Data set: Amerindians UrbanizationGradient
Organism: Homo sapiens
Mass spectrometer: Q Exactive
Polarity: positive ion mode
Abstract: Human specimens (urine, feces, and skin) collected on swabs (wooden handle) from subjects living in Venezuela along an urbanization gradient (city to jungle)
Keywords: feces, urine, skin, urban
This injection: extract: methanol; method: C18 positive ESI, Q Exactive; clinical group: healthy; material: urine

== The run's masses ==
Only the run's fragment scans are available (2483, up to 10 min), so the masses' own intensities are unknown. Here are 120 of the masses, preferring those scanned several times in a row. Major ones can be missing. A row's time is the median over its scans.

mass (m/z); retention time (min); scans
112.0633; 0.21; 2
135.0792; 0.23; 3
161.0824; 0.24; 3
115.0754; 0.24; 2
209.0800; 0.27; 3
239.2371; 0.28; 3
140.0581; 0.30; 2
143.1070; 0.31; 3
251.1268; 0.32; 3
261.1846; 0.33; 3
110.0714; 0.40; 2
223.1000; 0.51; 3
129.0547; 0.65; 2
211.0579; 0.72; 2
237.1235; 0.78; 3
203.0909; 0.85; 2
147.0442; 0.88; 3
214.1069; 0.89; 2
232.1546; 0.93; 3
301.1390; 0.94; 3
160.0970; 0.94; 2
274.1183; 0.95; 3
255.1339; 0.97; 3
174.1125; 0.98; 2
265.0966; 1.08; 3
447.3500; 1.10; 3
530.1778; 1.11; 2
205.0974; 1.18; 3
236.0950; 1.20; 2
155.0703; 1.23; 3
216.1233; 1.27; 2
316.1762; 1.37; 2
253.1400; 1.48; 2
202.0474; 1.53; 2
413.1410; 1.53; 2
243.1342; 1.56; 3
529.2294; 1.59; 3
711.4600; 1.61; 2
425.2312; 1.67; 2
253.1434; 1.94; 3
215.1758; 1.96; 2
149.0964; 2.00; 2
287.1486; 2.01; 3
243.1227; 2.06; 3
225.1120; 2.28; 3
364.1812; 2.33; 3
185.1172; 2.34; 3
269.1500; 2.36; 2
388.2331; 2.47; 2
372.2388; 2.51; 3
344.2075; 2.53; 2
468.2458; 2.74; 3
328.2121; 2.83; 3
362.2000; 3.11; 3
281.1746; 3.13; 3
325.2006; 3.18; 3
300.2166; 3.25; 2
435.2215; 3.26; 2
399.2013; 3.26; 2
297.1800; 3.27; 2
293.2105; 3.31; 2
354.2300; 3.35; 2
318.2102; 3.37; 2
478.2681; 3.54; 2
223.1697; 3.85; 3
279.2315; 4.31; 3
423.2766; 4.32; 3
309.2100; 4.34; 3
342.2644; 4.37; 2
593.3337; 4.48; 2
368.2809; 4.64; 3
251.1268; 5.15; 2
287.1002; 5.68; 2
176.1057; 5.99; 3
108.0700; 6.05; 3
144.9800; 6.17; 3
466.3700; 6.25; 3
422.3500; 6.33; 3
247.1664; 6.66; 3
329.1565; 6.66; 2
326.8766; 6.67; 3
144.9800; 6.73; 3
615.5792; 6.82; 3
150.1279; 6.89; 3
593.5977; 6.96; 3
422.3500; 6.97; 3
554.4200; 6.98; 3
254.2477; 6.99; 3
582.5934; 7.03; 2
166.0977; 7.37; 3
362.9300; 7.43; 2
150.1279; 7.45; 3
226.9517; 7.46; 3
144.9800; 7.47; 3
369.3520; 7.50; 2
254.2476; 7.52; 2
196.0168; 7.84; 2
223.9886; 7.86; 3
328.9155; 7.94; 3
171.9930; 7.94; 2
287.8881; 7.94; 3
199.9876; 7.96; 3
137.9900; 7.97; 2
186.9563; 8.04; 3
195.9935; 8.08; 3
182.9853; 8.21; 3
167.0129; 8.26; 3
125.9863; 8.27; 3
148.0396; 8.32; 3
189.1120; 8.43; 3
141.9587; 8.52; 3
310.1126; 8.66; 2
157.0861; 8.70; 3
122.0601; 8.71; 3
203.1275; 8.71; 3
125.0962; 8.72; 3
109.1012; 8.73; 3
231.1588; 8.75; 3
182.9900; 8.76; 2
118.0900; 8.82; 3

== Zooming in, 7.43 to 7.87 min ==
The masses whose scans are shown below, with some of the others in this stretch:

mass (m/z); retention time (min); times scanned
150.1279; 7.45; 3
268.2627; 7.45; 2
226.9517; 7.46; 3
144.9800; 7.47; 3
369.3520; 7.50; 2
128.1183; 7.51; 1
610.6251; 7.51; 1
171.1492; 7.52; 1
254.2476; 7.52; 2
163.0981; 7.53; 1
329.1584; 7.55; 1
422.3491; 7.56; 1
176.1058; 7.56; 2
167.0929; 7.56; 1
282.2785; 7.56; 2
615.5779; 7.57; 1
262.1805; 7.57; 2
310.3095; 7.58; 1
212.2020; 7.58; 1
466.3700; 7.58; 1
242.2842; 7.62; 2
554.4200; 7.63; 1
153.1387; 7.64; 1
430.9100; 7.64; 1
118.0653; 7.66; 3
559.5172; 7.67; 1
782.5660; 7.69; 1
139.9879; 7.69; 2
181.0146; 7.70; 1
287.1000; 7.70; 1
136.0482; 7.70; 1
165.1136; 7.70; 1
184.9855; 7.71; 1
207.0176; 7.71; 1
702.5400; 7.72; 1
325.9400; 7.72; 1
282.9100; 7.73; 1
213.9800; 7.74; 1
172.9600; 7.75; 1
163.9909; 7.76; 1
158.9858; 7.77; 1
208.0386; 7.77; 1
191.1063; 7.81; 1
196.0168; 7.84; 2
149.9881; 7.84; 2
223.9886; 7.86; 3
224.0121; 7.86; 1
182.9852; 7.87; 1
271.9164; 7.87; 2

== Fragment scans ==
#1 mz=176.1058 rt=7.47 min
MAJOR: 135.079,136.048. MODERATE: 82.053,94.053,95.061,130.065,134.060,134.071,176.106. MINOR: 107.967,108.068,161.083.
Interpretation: Tentative composition C11H14NO+. This spectrum alone may not be enough to confirm it.

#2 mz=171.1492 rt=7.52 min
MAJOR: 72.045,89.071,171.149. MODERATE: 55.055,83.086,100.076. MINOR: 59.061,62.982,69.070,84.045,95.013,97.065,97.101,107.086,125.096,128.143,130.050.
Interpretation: [M+H]+ of C9H18N2O; a weak lead is 3-Cyclohexyl-1,1-dimethylurea, CN(C)C(=O)NC1CCCCC1 or something close to it.
Candidates for C9H18N2O [M+H]+, with the chance of each: 3-Cyclohexyl-1,1-dimethylurea, CN(C)C(=O)NC1CCCCC1, p=45%; none of these, p=55%
Assigned peaks: 55.055 C4H7+; 59.061 C2H7N2+; 69.070 C5H9+; 72.045 C3H6NO+ loss of C6H13N; 83.086 C6H11+ loss of C3H8N2O; 84.045 C4H6NO+ loss of C5H13N; 89.071 C3H9N2O+ loss of C6H10; 97.065 C6H9O+ loss of C3H10N2; 97.101 C7H13+ loss of C2H6N2O; 100.076 C5H10NO+ loss of C4H9N; 107.086 C8H11+; 125.096 C8H13O+ loss of CH6N2; 128.143 C8H18N+ loss of HNCO; 171.149 precursor

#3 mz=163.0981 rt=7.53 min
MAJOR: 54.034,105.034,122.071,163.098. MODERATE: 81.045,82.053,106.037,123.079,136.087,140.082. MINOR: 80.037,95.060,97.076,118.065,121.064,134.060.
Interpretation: Composition C8H11N4+; not identified further.
Assigned peaks: 54.034 C3H4N+; 81.045 C4H5N2+ loss of C4H6N2; 95.060 C5H7N2+ loss of C3H4N2; 97.076 C5H9N2+ loss of C3H2N2; 122.071 C6H8N3+ loss of C2H3N; 123.079 C6H9N3+•; 136.087 C7H10N3+ loss of HCN; 163.098 precursor

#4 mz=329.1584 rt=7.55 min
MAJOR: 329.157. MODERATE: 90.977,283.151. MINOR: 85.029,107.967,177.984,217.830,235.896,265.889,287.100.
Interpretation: Tentative composition C14H26NaO7+. This ion alone may not settle the call.

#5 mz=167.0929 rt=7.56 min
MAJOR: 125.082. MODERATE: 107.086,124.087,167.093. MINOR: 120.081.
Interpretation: Tentative composition C7H11N4O+.
Candidates for C7H10N4O [M+H]+, with the chance of each: CC(=O)Nc1nc(C)nc(C)n1 (in silico), p=13%; CC(=O)Nc1ncc(C)c(N)n1 (in silico), p=3%; none of these, p=84%
Assigned peaks: 124.087 C6H10N3+ loss of HNCO; 125.082 C5H9N4+ loss of C2H2O; 167.093 precursor

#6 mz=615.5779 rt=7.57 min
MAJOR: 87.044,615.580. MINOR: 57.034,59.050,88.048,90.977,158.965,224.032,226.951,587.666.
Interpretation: Reads as inorganic or metal-containing ion. A better scan would help confirm this.

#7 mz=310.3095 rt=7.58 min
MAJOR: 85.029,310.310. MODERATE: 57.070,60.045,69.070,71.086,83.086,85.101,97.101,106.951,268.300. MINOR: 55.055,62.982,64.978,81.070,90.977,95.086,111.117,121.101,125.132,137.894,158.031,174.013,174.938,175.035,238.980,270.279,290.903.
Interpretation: Composition C20H40NO+; not identified further. Possibly formed in the source.
Assigned peaks: 55.055 C4H7+; 57.070 C4H9+; 60.045 C2H6NO+; 69.070 C5H9+; 71.086 C5H11+; 81.070 C6H9+; 83.086 C6H11+; 85.101 C6H13+; 95.086 C7H11+; 97.101 C7H13+; 111.117 C8H15+; 125.132 C9H17+; 268.300 C18H38N+ loss of C2H2O; 270.279 C17H36NO+ loss of C3H4; 310.310 precursor

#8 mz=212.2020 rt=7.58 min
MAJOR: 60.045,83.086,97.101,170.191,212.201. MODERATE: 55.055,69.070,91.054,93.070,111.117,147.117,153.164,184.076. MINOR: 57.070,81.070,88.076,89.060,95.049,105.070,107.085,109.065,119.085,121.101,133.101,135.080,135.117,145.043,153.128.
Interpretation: Ranked ion formulas (unconfirmed): C13H26NO+, score 0.32. Neutral losses: C2H2O to 170.191, C3H9N to 153.128. Small ions: 170.191 C11H24N+, 153.164 C11H21+, 111.117 C8H15+, 97.101 C7H13+, 88.076 C4H10NO+, 83.086 C6H11+, 81.070 C6H9+, 69.070 C5H9+, 60.045 C2H6NO+, 57.070 C4H9+, 55.055 C4H7+.

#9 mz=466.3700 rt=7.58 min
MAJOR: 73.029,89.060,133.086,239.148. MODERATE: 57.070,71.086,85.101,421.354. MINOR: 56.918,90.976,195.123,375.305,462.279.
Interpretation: Small ions: 89.060 C4H9O2+, 85.101 C6H13+, 73.029 C3H5O2+, 71.086 C5H11+, 57.070 C4H9+. Often a marker: 89.060 (polyethylene glycol unit); isomers are possible.

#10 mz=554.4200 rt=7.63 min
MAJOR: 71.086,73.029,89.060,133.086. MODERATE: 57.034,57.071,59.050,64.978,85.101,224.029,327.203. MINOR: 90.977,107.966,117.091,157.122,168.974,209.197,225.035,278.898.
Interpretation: Small ions: 89.060 C4H9O2+, 85.101 C6H13+, 73.029 C3H5O2+, 71.086 C5H11+, 59.050 C3H7O+, 57.071 C4H9+, 57.034 C3H5O+. Often a marker: 89.060 (polyethylene glycol unit); isomers are possible.

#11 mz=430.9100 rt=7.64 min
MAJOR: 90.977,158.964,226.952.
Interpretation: Reads as salt cluster ion.

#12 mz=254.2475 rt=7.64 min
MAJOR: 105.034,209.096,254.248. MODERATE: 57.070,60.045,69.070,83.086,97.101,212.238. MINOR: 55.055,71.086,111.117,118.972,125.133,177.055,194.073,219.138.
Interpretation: Composition C16H32NO+; not identified further. A better scan would help confirm this.

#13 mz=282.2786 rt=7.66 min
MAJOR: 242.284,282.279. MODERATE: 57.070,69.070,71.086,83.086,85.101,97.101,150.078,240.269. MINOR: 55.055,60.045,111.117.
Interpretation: Tentative composition C18H36NO+.
Candidates for C18H37NO2 [M+H-H2O]+, with the chance of each: N-[(2S,3R)-3-hydroxyhexadecan-2-yl]acetamide, CCCCCCCCCCCCCC(O)C(C)NC(C)=O, p=13%; N-(16-hydroxyhexadecyl)acetamide, CC(=O)NCCCCCCCCCCCCCCCCO, p=5%; N-(1-hydroxyhexadecan-2-yl)acetamide, CCCCCCCCCCCCCCC(CO)NC(C)=O, p=3%; none of these, p=79%
Assigned peaks: 55.055 C4H7+; 57.070 C4H9+; 60.045 C2H6NO+; 69.070 C5H9+; 71.086 C5H11+; 83.086 C6H11+; 85.101 C6H13+; 97.101 C7H13+; 111.117 C8H15+; 240.269 C16H34N+ loss of C2H2O; 282.279 precursor

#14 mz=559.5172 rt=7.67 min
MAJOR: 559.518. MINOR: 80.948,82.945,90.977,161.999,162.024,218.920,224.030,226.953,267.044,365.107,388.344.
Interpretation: Tentative composition C34H68N2NaO2+. This ion alone may not settle the call.

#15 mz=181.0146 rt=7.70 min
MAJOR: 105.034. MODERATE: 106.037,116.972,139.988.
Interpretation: Reads as inorganic or metal-containing ion.

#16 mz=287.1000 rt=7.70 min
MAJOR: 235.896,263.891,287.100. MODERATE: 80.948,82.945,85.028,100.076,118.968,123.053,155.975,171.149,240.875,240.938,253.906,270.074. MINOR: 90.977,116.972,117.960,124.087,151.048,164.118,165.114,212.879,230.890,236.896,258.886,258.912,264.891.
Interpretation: Composition C13H16N2NaO4+; not identified further. A better scan would help confirm this. Much of the strong signal is not assigned to this ion.

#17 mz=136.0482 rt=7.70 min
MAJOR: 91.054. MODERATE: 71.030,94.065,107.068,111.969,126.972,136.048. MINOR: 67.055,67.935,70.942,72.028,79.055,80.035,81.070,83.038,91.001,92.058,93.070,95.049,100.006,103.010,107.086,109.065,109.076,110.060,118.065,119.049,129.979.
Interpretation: Composition C4H7N3NaO+; not identified further. This ion alone may not settle the call. Much of the strong signal is not assigned to this ion.

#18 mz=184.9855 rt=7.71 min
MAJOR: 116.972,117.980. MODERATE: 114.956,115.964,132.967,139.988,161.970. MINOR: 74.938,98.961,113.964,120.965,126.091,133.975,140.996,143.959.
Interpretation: Reads as inorganic or metal-containing ion.

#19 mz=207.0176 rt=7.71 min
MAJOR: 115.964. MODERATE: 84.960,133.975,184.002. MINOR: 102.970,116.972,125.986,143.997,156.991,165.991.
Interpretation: Reads as inorganic or metal-containing ion. A better scan would help confirm this.

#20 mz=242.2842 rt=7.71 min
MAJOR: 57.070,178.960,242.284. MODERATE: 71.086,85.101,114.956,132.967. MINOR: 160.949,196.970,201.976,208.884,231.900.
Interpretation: Composition C16H36N+; not identified further.

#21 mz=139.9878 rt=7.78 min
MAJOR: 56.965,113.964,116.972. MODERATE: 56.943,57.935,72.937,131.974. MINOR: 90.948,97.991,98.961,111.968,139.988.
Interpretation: Reads as inorganic or metal-containing ion.

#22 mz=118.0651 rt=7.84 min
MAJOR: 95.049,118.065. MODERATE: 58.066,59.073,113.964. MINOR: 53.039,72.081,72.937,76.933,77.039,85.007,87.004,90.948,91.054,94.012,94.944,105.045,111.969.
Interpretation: Tentative composition C8H8N+.

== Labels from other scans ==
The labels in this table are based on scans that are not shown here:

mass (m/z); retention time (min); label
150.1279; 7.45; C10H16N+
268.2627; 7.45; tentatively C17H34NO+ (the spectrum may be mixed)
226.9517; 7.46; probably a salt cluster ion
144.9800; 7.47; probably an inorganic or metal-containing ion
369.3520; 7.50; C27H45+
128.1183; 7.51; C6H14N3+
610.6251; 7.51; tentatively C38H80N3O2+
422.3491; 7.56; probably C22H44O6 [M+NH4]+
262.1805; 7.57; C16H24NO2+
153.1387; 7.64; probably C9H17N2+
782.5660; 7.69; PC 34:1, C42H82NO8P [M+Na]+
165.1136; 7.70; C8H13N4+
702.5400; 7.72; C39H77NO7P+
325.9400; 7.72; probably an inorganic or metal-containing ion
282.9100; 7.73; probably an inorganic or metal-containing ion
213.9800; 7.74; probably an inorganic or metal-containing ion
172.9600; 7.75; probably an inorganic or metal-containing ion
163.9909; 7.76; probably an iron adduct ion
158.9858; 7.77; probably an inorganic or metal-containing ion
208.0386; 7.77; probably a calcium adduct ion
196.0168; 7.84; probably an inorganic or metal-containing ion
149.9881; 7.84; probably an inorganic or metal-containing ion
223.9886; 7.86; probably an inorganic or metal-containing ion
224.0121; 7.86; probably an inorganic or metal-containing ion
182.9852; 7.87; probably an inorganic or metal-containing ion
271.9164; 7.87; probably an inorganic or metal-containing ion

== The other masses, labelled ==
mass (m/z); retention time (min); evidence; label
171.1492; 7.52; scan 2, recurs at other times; tentatively 3-Cyclohexyl-1,1-dimethylurea or an isomer, C9H18N2O [M+H]+ (perhaps background, or a peak's tail)
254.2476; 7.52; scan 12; probably C16H32NO+
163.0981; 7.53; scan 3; C8H11N4+
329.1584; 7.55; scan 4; tentatively C14H26NaO7+
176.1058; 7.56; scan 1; tentatively C11H14NO+
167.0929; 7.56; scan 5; tentatively C7H11N4O+
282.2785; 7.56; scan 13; tentatively C18H36NO+
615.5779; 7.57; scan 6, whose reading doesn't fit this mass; unknown
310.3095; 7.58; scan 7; C20H40NO+
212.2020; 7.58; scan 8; unknown
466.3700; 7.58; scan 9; unknown
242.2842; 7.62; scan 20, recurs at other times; probably C16H36N+ (perhaps background, or a peak's tail)
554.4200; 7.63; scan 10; unknown
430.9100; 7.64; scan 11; probably a salt cluster ion
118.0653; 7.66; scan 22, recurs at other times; tentatively C8H8N+ (perhaps background, or a peak's tail)
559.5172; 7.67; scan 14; tentatively C34H68N2NaO2+
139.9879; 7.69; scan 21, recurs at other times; probably an inorganic or metal-containing ion (perhaps background, or a peak's tail)
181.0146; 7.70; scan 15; probably an inorganic or metal-containing ion
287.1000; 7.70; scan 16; probably C13H16N2NaO4+ (the spectrum may be mixed)
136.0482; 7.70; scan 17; probably C4H7N3NaO+ (the spectrum may be mixed)
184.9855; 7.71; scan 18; probably an inorganic or metal-containing ion
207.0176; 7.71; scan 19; probably an inorganic or metal-containing ion
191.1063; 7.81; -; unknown